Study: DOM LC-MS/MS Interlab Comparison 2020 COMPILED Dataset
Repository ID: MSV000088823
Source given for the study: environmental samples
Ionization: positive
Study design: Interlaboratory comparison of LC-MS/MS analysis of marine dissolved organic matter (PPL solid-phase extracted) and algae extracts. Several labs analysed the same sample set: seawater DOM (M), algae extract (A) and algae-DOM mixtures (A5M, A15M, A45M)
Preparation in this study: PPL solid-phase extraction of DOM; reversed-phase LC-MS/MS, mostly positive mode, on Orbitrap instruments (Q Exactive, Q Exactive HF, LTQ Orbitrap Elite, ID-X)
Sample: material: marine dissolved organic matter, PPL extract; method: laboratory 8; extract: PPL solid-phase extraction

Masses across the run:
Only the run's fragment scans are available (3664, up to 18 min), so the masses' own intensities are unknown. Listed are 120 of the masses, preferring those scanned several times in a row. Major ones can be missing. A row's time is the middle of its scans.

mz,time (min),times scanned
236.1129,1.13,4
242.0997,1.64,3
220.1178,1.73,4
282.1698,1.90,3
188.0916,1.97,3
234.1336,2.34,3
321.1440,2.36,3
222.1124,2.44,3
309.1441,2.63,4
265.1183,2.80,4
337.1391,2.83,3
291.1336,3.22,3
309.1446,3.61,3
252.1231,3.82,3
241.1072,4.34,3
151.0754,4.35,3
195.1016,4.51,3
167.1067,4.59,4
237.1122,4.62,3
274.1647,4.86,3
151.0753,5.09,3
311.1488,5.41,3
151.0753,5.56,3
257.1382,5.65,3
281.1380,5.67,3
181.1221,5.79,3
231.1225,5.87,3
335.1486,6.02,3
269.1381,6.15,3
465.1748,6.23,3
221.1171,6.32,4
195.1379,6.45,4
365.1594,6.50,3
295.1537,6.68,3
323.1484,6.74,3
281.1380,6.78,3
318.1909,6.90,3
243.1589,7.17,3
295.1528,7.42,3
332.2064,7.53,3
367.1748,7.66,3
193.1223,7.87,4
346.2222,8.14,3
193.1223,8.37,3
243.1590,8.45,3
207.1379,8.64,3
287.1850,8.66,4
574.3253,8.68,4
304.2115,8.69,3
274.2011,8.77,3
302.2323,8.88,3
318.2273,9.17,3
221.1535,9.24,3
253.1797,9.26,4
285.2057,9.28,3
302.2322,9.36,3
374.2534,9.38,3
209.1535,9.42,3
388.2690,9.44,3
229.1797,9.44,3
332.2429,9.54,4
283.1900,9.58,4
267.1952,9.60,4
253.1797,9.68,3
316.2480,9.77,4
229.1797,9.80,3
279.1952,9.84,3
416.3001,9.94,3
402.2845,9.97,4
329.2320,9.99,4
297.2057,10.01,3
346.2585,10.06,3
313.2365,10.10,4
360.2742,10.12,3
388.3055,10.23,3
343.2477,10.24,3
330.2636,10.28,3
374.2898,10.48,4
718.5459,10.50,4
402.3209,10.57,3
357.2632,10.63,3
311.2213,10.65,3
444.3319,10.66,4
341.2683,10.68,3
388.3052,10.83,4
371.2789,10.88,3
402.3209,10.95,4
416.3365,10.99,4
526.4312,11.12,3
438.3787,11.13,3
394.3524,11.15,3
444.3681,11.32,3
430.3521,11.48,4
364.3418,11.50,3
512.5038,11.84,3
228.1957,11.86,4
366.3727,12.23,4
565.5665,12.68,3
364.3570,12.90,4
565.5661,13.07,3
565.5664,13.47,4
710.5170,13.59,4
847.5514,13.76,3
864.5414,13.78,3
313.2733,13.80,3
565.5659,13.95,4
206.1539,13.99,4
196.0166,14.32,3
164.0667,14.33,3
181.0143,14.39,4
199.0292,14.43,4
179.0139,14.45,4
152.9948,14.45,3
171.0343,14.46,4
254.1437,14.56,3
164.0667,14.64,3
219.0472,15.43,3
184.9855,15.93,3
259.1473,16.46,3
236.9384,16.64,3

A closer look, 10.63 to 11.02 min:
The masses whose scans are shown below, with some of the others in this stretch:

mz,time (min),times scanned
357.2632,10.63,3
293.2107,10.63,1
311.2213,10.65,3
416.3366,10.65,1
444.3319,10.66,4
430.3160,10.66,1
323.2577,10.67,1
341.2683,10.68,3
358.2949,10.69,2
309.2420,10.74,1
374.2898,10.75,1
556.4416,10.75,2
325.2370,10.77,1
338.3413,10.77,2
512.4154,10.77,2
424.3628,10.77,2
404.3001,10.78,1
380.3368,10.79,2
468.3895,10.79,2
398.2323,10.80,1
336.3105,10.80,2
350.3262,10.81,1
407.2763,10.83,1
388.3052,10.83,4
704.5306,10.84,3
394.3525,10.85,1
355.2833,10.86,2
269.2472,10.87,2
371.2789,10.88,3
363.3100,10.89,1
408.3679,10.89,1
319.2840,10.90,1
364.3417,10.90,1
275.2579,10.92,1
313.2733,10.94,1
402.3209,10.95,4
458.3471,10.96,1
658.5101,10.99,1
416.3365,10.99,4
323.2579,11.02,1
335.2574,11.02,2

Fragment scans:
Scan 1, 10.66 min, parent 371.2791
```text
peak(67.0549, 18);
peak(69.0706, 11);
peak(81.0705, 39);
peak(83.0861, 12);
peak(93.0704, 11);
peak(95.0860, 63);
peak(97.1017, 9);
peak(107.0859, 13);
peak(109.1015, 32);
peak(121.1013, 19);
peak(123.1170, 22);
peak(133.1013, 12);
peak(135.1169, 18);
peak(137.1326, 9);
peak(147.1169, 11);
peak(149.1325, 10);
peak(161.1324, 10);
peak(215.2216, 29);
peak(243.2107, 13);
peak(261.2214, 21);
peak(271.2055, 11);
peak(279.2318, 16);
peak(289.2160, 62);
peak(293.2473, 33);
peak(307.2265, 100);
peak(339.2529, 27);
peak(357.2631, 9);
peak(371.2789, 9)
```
C21H39O5+; most likely C21H38O5 as [M+H]+. No structure assigned. Estimated probability 0.96. Likely class: Fatty Acyls.
Annotated peaks:
- 67.0549 = C5H7+
- 69.0706 = C5H9+
- 81.0705 = C6H9+
- 83.0861 = C6H11+
- 93.0704 = C7H9+
- 95.0860 = C7H11+
- 97.1017 = C7H13+
- 107.0859 = C8H11+
- 109.1015 = C8H13+
- 121.1013 = C9H13+
- 123.1170 = C9H15+
- 133.1013 = C10H13+
- 135.1169 = C10H15+
- 137.1326 = C10H17+
- 147.1169 = C11H15+
- 149.1325 = C11H17+
- 161.1324 = C12H17+
- 243.2107 = C18H27+
- 261.2214 = C18H29O+
- 271.2055 = C19H27O+
- 279.2318 = C18H31O2+ loss of C3H8O3
- 289.2160 = C19H29O2+
- 293.2473 = C19H33O2+ loss of C2H6O3
- 307.2265 = C19H31O3+
- 339.2529 = C20H35O4+ loss of CH4O
- 371.2789 = precursor

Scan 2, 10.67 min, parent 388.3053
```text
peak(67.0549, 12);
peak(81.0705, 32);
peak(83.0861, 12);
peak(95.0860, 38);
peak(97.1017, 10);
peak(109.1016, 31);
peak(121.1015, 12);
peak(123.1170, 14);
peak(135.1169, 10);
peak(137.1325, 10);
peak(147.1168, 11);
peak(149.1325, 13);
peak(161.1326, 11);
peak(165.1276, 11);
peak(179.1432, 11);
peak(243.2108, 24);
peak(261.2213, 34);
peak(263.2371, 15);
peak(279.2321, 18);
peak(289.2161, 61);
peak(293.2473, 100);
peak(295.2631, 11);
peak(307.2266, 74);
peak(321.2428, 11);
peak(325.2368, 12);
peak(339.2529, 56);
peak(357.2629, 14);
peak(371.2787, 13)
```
Appears at about the same time as scan 1, and together they fit one molecule, C21H38O5, as [M+H]+ there and [M+NH4]+ here. That would make the ion C21H42NO5+.
Annotated peaks:
- 67.0549 = C5H7+
- 81.0705 = C6H9+
- 83.0861 = C6H11+
- 95.0860 = C7H11+
- 97.1017 = C7H13+
- 109.1016 = C8H13+
- 121.1015 = C9H13+
- 123.1170 = C9H15+
- 135.1169 = C10H15+
- 137.1325 = C10H17+
- 147.1168 = C11H15+
- 149.1325 = C11H17+
- 161.1326 = C12H17+
- 165.1276 = C11H17O+
- 179.1432 = C12H19O+
- 243.2108 = C18H27+
- 261.2213 = C18H29O+
- 263.2371 = C18H31O+
- 279.2321 = C18H31O2+
- 289.2161 = C19H29O2+
- 293.2473 = C19H33O2+
- 295.2631 = C19H35O2+ loss of C2H7NO3
- 307.2266 = C19H31O3+
- 321.2428 = C20H33O3+
- 339.2529 = C20H35O4+

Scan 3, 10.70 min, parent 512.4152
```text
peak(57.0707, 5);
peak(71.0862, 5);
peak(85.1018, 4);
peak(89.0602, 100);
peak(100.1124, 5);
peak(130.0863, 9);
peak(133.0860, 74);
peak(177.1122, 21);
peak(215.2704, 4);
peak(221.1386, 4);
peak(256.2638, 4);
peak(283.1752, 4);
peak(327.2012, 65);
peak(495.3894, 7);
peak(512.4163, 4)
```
The ion is C26H58NO8+. Estimated probability 0.99. Likely class: Organooxygen compounds.
Annotated peaks:
- 57.0707 = C4H9+
- 71.0862 = C5H11+
- 85.1018 = C6H13+
- 89.0602 = C4H9O2+
- 133.0860 = C6H13O3+
- 177.1122 = C8H17O4+
- 283.1752 = C12H27O7+
- 327.2012 = C14H31O8+
- 495.3894 = C26H55O8+ loss of NH3
- 512.4163 = precursor

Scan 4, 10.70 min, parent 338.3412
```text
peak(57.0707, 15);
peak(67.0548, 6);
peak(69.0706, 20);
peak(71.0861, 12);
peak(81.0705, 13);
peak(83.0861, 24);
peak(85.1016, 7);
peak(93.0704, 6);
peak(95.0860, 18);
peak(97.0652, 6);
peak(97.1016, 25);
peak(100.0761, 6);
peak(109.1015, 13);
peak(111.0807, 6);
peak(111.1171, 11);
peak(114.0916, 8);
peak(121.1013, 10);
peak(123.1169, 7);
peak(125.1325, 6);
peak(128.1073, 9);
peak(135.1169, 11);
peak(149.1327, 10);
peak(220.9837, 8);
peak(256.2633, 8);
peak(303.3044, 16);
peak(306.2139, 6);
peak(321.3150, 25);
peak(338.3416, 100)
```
C22H43NO, seen as [M+H]+: FA 22:1 amide.
Annotated peaks:
- 57.0707 = C4H9+
- 67.0548 = C5H7+
- 69.0706 = C5H9+
- 71.0861 = C5H11+
- 81.0705 = C6H9+
- 83.0861 = C6H11+
- 85.1016 = C6H13+
- 93.0704 = C7H9+
- 95.0860 = C7H11+
- 97.0652 = C6H9O+
- 97.1016 = C7H13+
- 100.0761 = C5H10NO+
- 109.1015 = C8H13+
- 111.0807 = C7H11O+
- 111.1171 = C8H15+
- 114.0916 = C6H12NO+
- 121.1013 = C9H13+
- 123.1169 = C9H15+
- 125.1325 = C9H17+
- 128.1073 = C7H14NO+
- 135.1169 = C10H15+
- 149.1327 = C11H17+
- 303.3044 = C22H39+ loss of H2O + NH3
- 321.3150 = C22H41O+ loss of NH3
- 338.3416 = precursor

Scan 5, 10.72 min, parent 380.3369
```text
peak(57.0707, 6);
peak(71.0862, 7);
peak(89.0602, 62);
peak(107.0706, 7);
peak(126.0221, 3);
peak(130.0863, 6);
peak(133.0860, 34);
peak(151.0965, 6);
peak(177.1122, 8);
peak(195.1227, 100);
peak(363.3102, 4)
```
Tentatively 3,6,9,12-Tetraoxatetracosan-1-ol, CCCCCCCCCCCCOCCOCCOCCOCCO or a related isomer (C20H42O5, [M+NH4]+). Estimated probability 0.68.
Annotated peaks:
- 57.0707 = C4H9+
- 71.0862 = C5H11+
- 107.0706 = C4H11O3+
- 151.0965 = C6H15O4+
- 195.1227 = C8H19O5+

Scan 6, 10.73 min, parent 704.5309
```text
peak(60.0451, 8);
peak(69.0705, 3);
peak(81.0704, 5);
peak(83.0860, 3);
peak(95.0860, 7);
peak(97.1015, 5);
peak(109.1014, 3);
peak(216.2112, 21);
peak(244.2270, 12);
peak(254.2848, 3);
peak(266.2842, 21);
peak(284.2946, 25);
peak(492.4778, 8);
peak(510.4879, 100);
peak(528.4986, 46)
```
Tentatively Alpha-Galactouronosylceramide II, CCCCCCCCCCCCCCCC(O)C(COC1OC(C(=O)O)C(O)C(O)C1O)NC(=O)C(O)CCCCCCCCCCCC or a related isomer (C38H73NO10, [M+H]+). Estimated probability 0.69. Likely class: Sphingolipids.
Annotated peaks:
- 60.0451 = C2H6NO+
- 81.0704 = C6H9+
- 95.0860 = C7H11+
- 97.1015 = C7H13+
- 244.2270 = C14H30NO2+
- 266.2842 = C18H36N+
- 284.2946 = C18H38NO+
- 492.4778 = C32H62NO2+
- 510.4879 = C32H64NO3+
- 528.4986 = C32H66NO4+

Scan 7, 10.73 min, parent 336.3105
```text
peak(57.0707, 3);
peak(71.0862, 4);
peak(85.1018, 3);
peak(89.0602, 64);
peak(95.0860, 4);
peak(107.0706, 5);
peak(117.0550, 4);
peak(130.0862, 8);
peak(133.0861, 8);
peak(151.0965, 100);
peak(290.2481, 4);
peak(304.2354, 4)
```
Tentatively Triethylene Glycol Monododecyl Ether, CCCCCCCCCCCCOCCOCCOCCO or a related isomer (C18H38O4, [M+NH4]+). Estimated probability 0.69. Likely class: Organooxygen compounds.
Annotated peaks:
- 107.0706 = C4H11O3+
- 117.0550 = C5H9O3+
- 151.0965 = C6H15O4+

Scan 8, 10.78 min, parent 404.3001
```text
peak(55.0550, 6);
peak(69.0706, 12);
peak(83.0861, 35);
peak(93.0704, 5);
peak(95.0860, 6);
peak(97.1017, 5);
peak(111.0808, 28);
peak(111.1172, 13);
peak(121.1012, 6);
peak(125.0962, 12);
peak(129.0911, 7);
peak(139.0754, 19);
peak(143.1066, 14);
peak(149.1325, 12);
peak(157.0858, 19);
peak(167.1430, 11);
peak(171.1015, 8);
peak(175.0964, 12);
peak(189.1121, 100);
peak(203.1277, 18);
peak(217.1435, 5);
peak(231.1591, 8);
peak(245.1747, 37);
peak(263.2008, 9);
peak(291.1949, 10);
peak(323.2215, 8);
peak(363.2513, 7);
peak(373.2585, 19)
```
The ion is C21H42NO6+. Estimated probability 0.98.
Annotated peaks:
- 55.0550 = C4H7+
- 69.0706 = C5H9+
- 83.0861 = C6H11+
- 93.0704 = C7H9+
- 95.0860 = C7H11+
- 97.1017 = C7H13+
- 111.0808 = C7H11O+
- 111.1172 = C8H15+
- 121.1012 = C9H13+
- 125.0962 = C8H13O+
- 129.0911 = C7H13O2+
- 139.0754 = C8H11O2+
- 143.1066 = C8H15O2+
- 149.1325 = C11H17+
- 157.0858 = C8H13O3+
- 167.1430 = C11H19O+
- 171.1015 = C9H15O3+
- 175.0964 = C8H15O4+
- 189.1121 = C9H17O4+
- 203.1277 = C10H19O4+
- 217.1435 = C11H21O4+
- 231.1591 = C12H23O4+
- 245.1747 = C13H25O4+
- 323.2215 = C19H31O4+
- 373.2585 = C20H37O6+ loss of CH5N

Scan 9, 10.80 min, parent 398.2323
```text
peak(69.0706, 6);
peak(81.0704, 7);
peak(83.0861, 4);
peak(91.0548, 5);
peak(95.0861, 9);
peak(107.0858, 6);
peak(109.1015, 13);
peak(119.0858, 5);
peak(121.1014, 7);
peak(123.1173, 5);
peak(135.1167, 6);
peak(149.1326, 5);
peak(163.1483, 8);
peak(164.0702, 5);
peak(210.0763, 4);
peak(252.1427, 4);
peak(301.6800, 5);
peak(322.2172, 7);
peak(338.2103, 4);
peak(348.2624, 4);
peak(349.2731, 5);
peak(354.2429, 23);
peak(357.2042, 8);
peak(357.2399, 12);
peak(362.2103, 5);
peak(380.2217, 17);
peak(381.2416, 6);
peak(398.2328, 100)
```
The ion is C24H32NO4+. Estimated probability 0.98.
Annotated peaks:
- 69.0706 = C5H9+
- 81.0704 = C6H9+
- 83.0861 = C6H11+
- 91.0548 = C7H7+
- 95.0861 = C7H11+
- 107.0858 = C8H11+
- 109.1015 = C8H13+
- 119.0858 = C9H11+
- 121.1014 = C9H13+
- 123.1173 = C9H15+
- 135.1167 = C10H15+
- 149.1326 = C11H17+
- 163.1483 = C12H19+
- 164.0702 = C9H10NO2+
- 210.0763 = C10H12NO4+
- 322.2172 = C22H28NO+ loss of C2H4O3
- 354.2429 = C23H32NO2+ loss of CO2
- 380.2217 = C24H30NO3+ loss of H2O
- 398.2328 = precursor

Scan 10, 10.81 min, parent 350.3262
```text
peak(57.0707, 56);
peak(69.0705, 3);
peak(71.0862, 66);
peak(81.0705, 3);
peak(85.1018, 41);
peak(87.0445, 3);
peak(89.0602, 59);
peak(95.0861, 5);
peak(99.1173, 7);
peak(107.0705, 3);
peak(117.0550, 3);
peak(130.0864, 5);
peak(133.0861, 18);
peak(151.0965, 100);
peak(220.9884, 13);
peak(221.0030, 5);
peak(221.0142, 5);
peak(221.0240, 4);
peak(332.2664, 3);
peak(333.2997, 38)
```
Tentatively 2-[2-(2-tridecoxyethoxy)ethoxy]ethanol, CCCCCCCCCCCCCOCCOCCOCCO or a related isomer (C19H40O4, [M+NH4]+). Estimated probability 0.57.
Annotated peaks:
- 57.0707 = C4H9+
- 71.0862 = C5H11+
- 85.1018 = C6H13+
- 95.0861 = C7H11+
- 99.1173 = C7H15+
- 151.0965 = C6H15O4+
- 333.2997 = C19H41O4+ loss of NH3

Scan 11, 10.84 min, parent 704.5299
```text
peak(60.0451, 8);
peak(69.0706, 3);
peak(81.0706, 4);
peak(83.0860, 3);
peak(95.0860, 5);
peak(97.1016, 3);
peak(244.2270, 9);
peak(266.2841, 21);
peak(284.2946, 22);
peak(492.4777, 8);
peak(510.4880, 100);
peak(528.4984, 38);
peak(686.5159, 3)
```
Tentatively Alpha-Galactouronosylceramide II, CCCCCCCCCCCCCCCC(O)C(COC1OC(C(=O)O)C(O)C(O)C1O)NC(=O)C(O)CCCCCCCCCCCC or a related isomer (C38H73NO10, [M+H]+). Estimated probability 0.70. Likely class: Sphingolipids.
Annotated peaks:
- 60.0451 = C2H6NO+
- 81.0706 = C6H9+
- 95.0860 = C7H11+
- 244.2270 = C14H30NO2+
- 266.2841 = C18H36N+
- 284.2946 = C18H38NO+
- 492.4777 = C32H62NO2+
- 510.4880 = C32H64NO3+
- 528.4984 = C32H66NO4+

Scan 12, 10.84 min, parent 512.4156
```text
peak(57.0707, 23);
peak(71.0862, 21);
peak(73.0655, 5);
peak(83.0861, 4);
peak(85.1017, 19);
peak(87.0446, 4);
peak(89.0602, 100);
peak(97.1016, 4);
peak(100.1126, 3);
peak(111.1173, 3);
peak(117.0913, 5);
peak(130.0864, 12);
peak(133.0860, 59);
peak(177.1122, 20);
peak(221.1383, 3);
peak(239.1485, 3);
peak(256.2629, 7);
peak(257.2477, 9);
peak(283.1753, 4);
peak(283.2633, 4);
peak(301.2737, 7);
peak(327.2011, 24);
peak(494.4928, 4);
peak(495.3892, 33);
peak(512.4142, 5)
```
The ion is C26H58NO8+. Estimated probability 0.99. Likely class: Organooxygen compounds.
Annotated peaks:
- 57.0707 = C4H9+
- 71.0862 = C5H11+
- 73.0655 = C4H9O+
- 85.1017 = C6H13+
- 89.0602 = C4H9O2+
- 97.1016 = C7H13+
- 117.0913 = C6H13O2+
- 133.0860 = C6H13O3+
- 177.1122 = C8H17O4+
- 257.2477 = C16H33O2+
- 327.2011 = C14H31O8+
- 495.3892 = C26H55O8+ loss of NH3
- 512.4142 = precursor

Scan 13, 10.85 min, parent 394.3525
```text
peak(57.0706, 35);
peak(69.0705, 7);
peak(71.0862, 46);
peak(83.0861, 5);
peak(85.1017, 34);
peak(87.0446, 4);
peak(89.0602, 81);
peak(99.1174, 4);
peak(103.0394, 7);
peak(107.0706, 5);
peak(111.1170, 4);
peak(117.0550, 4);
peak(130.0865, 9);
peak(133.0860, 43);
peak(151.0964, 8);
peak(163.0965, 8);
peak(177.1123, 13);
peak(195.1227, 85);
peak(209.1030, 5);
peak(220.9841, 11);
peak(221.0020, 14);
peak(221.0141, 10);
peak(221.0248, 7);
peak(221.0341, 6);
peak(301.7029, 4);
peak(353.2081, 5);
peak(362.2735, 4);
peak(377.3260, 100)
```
C21H48NO5+; most likely C21H44O5 as [M+NH4]+. No structure assigned. Estimated probability 0.96. Likely class: Organooxygen compounds.
Annotated peaks:
- 57.0706 = C4H9+
- 69.0705 = C5H9+
- 71.0862 = C5H11+
- 83.0861 = C6H11+
- 85.1017 = C6H13+
- 103.0394 = C4H7O3+
- 107.0706 = C4H11O3+
- 111.1170 = C8H15+
- 151.0964 = C6H15O4+
- 163.0965 = C7H15O4+
- 195.1227 = C8H19O5+
- 377.3260 = C21H45O5+ loss of NH3

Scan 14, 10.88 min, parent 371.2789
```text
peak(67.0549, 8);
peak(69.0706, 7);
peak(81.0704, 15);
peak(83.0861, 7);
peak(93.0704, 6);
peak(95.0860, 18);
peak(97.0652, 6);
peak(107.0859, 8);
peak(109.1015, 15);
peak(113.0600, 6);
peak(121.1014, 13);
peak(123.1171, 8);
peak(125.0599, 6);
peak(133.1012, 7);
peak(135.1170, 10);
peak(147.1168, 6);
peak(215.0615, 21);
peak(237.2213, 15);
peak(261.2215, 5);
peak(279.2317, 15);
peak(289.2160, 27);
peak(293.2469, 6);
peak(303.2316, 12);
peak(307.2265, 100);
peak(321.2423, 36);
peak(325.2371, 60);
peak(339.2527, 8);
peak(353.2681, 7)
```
C21H39O5+; most likely C21H38O5 as [M+H]+. No structure assigned. Estimated probability 0.76.
Annotated peaks:
- 67.0549 = C5H7+
- 69.0706 = C5H9+
- 81.0704 = C6H9+
- 83.0861 = C6H11+
- 93.0704 = C7H9+
- 95.0860 = C7H11+
- 97.0652 = C6H9O+
- 107.0859 = C8H11+
- 109.1015 = C8H13+
- 113.0600 = C6H9O2+
- 121.1014 = C9H13+
- 123.1171 = C9H15+
- 125.0599 = C7H9O2+
- 133.1012 = C10H13+
- 135.1170 = C10H15+
- 147.1168 = C11H15+
- 237.2213 = C16H29O+
- 261.2215 = C18H29O+
- 279.2317 = C18H31O2+ loss of C3H8O3
- 289.2160 = C19H29O2+
- 303.2316 = C20H31O2+
- 307.2265 = C19H31O3+
- 321.2423 = C20H33O3+
- 325.2371 = C19H33O4+ loss of C2H6O
- 339.2527 = C20H35O4+ loss of CH4O

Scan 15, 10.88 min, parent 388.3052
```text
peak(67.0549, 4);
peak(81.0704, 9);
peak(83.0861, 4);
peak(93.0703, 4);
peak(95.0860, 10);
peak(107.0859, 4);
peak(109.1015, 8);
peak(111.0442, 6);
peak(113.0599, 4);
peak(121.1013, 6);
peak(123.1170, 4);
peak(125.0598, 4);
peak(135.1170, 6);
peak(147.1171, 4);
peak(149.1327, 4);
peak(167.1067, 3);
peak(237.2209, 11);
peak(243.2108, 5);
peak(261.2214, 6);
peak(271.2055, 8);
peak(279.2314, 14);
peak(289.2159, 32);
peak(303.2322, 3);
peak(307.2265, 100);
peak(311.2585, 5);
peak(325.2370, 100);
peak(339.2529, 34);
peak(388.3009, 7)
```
This mass peaks at the same time as that of scan 1, and the two masses fit one molecule, C21H38O5, as [M+H]+ there and [M+NH4]+ here. That would make the ion C21H42NO5+.
Annotated peaks:
- 81.0704 = C6H9+
- 95.0860 = C7H11+
- 109.1015 = C8H13+
- 111.0442 = C6H7O2+
- 121.1013 = C9H13+
- 123.1170 = C9H15+
- 135.1170 = C10H15+
- 147.1171 = C11H15+
- 237.2209 = C16H29O+
- 243.2108 = C18H27+
- 261.2214 = C18H29O+
- 271.2055 = C19H27O+
- 289.2159 = C19H29O2+
- 307.2265 = C19H31O3+
- 311.2585 = C19H35O3+ loss of C2H7NO2
- 325.2370 = C19H33O4+
- 339.2529 = C20H35O4+

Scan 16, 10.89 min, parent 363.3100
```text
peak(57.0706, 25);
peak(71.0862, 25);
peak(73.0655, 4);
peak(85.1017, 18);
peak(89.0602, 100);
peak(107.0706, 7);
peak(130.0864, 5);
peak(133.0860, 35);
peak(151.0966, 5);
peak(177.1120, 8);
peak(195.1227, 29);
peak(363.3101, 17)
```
3,6,9,12-Tetraoxatetracosan-1-ol, C20H42O5, [M+H]+, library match (level 2). SMILES C(CCCCCCCCC)CCOCCOCCOCCOCCO Chain, branch and double-bond positions are not determined.
Annotated peaks:
- 57.0706 = C4H9+
- 71.0862 = C5H11+
- 73.0655 = C4H9O+
- 85.1017 = C6H13+
- 107.0706 = C4H11O3+
- 151.0966 = C6H15O4+
- 195.1227 = C8H19O5+
- 363.3101 = precursor

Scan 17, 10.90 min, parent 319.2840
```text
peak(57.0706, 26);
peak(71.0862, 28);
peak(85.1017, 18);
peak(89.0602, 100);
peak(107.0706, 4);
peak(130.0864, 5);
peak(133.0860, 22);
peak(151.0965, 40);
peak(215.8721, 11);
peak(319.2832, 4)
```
Neutral formula C18H38O4 ([M+H]+); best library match Triethylene Glycol Monododecyl Ether, SMILES CCCCCCCCCCCCOCCOCCOCCO. Branching and double-bond position are not determined by this spectrum.
Annotated peaks:
- 57.0706 = C4H9+
- 71.0862 = C5H11+
- 85.1017 = C6H13+
- 107.0706 = C4H11O3+
- 151.0965 = C6H15O4+
- 319.2832 = precursor

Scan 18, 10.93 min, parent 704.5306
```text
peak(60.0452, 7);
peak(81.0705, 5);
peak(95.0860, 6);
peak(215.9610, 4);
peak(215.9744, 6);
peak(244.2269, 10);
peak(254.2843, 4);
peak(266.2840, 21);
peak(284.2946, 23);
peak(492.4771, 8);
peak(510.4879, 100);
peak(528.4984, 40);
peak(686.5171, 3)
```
Tentatively Alpha-Galactouronosylceramide II, CCCCCCCCCCCCCCCC(O)C(COC1OC(C(=O)O)C(O)C(O)C1O)NC(=O)C(O)CCCCCCCCCCCC or a related isomer (C38H73NO10, [M+H]+). Estimated probability 0.70. Likely class: Sphingolipids.
Annotated peaks:
- 60.0452 = C2H6NO+
- 81.0705 = C6H9+
- 95.0860 = C7H11+
- 244.2269 = C14H30NO2+
- 266.2840 = C18H36N+
- 284.2946 = C18H38NO+
- 492.4771 = C32H62NO2+
- 510.4879 = C32H64NO3+
- 528.4984 = C32H66NO4+

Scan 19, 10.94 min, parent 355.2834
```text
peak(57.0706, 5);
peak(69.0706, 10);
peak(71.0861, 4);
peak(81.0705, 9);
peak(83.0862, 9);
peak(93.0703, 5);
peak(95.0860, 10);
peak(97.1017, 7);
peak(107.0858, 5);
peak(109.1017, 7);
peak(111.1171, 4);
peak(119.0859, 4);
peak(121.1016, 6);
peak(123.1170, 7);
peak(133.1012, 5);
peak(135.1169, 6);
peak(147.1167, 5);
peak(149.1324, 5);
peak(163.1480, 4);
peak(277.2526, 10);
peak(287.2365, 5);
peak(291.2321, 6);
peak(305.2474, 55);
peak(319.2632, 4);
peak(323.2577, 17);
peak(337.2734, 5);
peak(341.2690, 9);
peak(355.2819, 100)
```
Mass differences fit CH4O to 323.2577. Small ions: 163.1480 C12H19+, 149.1324 C11H17+, 147.1167 C11H15+, 135.1169 C10H15+, 133.1012 C10H13+, 123.1170 C9H15+, 121.1016 C9H13+, 119.0859 C9H11+, 111.1171 C8H15+, 109.1017 C8H13+, 107.0858 C8H11+, 97.1017 C7H13+, 95.0860 C7H11+, 93.0703 C7H9+, 83.0862 C6H11+, 81.0705 C6H9+, 71.0861 C5H11+.

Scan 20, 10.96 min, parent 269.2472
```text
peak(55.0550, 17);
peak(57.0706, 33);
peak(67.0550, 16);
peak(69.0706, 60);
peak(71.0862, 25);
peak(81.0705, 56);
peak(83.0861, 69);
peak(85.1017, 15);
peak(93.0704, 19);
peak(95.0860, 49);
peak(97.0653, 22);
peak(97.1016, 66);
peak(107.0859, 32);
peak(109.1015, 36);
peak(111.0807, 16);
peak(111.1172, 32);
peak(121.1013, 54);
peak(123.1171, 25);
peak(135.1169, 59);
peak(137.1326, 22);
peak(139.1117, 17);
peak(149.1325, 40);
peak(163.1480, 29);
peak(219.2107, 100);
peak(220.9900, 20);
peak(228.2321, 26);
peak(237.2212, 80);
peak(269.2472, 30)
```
The ion is C17H33O2+. Estimated probability 1.00. Likely class: Fatty Acyls.
Annotated peaks:
- 55.0550 = C4H7+
- 57.0706 = C4H9+
- 67.0550 = C5H7+
- 69.0706 = C5H9+
- 71.0862 = C5H11+
- 81.0705 = C6H9+
- 83.0861 = C6H11+
- 85.1017 = C6H13+
- 93.0704 = C7H9+
- 95.0860 = C7H11+
- 97.0653 = C6H9O+
- 97.1016 = C7H13+
- 107.0859 = C8H11+
- 109.1015 = C8H13+
- 111.0807 = C7H11O+
- 111.1172 = C8H15+
- 121.1013 = C9H13+
- 123.1171 = C9H15+
- 135.1169 = C10H15+
- 137.1326 = C10H17+
- 139.1117 = C9H15O+
- 219.2107 = C16H27+
- 237.2212 = C16H29O+ loss of CH4O
- 269.2472 = precursor

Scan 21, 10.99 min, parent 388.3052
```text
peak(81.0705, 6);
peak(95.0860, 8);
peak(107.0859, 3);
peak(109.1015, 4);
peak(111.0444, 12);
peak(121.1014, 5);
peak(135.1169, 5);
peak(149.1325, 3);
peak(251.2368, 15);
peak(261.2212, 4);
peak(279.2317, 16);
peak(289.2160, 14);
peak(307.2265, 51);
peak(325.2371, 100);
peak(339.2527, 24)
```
This mass peaks at the same time as that of scan 1, and the two masses fit one molecule, C21H38O5, as [M+H]+ there and [M+NH4]+ here. That would make the ion C21H42NO5+.
Annotated peaks:
- 81.0705 = C6H9+
- 95.0860 = C7H11+
- 109.1015 = C8H13+
- 111.0444 = C6H7O2+
- 121.1014 = C9H13+
- 135.1169 = C10H15+
- 251.2368 = C17H31O+
- 261.2212 = C18H29O+
- 279.2317 = C18H31O2+
- 289.2160 = C19H29O2+
- 307.2265 = C19H31O3+
- 325.2371 = C19H33O4+
- 339.2527 = C20H35O4+

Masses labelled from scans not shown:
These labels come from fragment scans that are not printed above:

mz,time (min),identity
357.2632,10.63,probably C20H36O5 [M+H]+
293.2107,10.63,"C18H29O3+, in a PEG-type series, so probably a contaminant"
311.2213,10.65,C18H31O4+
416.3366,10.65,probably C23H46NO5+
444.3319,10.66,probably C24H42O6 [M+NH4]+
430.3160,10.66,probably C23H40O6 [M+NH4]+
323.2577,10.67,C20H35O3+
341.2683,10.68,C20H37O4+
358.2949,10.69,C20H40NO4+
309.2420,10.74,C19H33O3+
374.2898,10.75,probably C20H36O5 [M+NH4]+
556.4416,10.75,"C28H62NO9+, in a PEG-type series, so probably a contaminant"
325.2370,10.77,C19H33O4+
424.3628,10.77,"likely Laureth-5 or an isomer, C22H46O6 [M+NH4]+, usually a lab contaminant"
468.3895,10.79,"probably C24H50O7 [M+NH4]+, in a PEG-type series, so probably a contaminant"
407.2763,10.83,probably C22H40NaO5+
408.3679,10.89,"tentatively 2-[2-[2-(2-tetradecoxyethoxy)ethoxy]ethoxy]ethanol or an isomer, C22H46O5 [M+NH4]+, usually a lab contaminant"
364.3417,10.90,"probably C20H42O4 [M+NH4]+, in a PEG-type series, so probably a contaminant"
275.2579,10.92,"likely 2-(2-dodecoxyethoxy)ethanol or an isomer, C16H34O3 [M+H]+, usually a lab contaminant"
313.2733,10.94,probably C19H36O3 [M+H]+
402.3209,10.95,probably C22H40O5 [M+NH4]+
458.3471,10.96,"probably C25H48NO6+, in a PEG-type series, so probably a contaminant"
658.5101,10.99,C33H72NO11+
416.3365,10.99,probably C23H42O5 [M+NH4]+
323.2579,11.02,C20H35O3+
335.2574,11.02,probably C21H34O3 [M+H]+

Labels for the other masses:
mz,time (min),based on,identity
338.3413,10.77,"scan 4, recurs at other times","putatively FA 22:1 amide, C22H43NO [M+H]+, usually a lab contaminant (perhaps background, or a peak's tail)"
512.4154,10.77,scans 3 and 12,"C26H58NO8+, in a PEG-type series, so probably a contaminant"
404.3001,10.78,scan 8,C21H42NO6+
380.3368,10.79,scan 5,"tentatively 3,6,9,12-Tetraoxatetracosan-1-ol or an isomer, C20H42O5 [M+NH4]+, usually a lab contaminant"
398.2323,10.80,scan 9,C24H32NO4+
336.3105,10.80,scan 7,"tentatively Triethylene Glycol Monododecyl Ether or an isomer, C18H38O4 [M+NH4]+, usually a lab contaminant"
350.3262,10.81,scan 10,"tentatively 2-[2-(2-tridecoxyethoxy)ethoxy]ethanol or an isomer, C19H40O4 [M+NH4]+, usually a lab contaminant"
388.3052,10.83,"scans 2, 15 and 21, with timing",probably [M+NH4]+ of the molecule that gives 371.2789 (C21H38O5)
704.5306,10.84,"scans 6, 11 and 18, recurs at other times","tentatively Alpha-Galactouronosylceramide II or an isomer, C38H73NO10 [M+H]+ (perhaps background, or a peak's tail)"
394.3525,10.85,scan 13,"probably C21H44O5 [M+NH4]+, in a PEG-type series, so probably a contaminant"
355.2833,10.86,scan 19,unknown
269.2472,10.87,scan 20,C17H33O2+
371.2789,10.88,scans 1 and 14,probably C21H38O5 [M+H]+
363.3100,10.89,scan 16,"putatively 3,6,9,12-Tetraoxatetracosan-1-ol or an isomer, C20H42O5 [M+H]+, usually a lab contaminant"
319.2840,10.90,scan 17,"putatively Triethylene Glycol Monododecyl Ether or an isomer, C18H38O4 [M+H]+, usually a lab contaminant"

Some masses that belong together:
- At 10.88 min, 2 masses probably come from one molecule, C21H38O5: 371.2789 [M+H]+ and 388.3052 [M+NH4]+.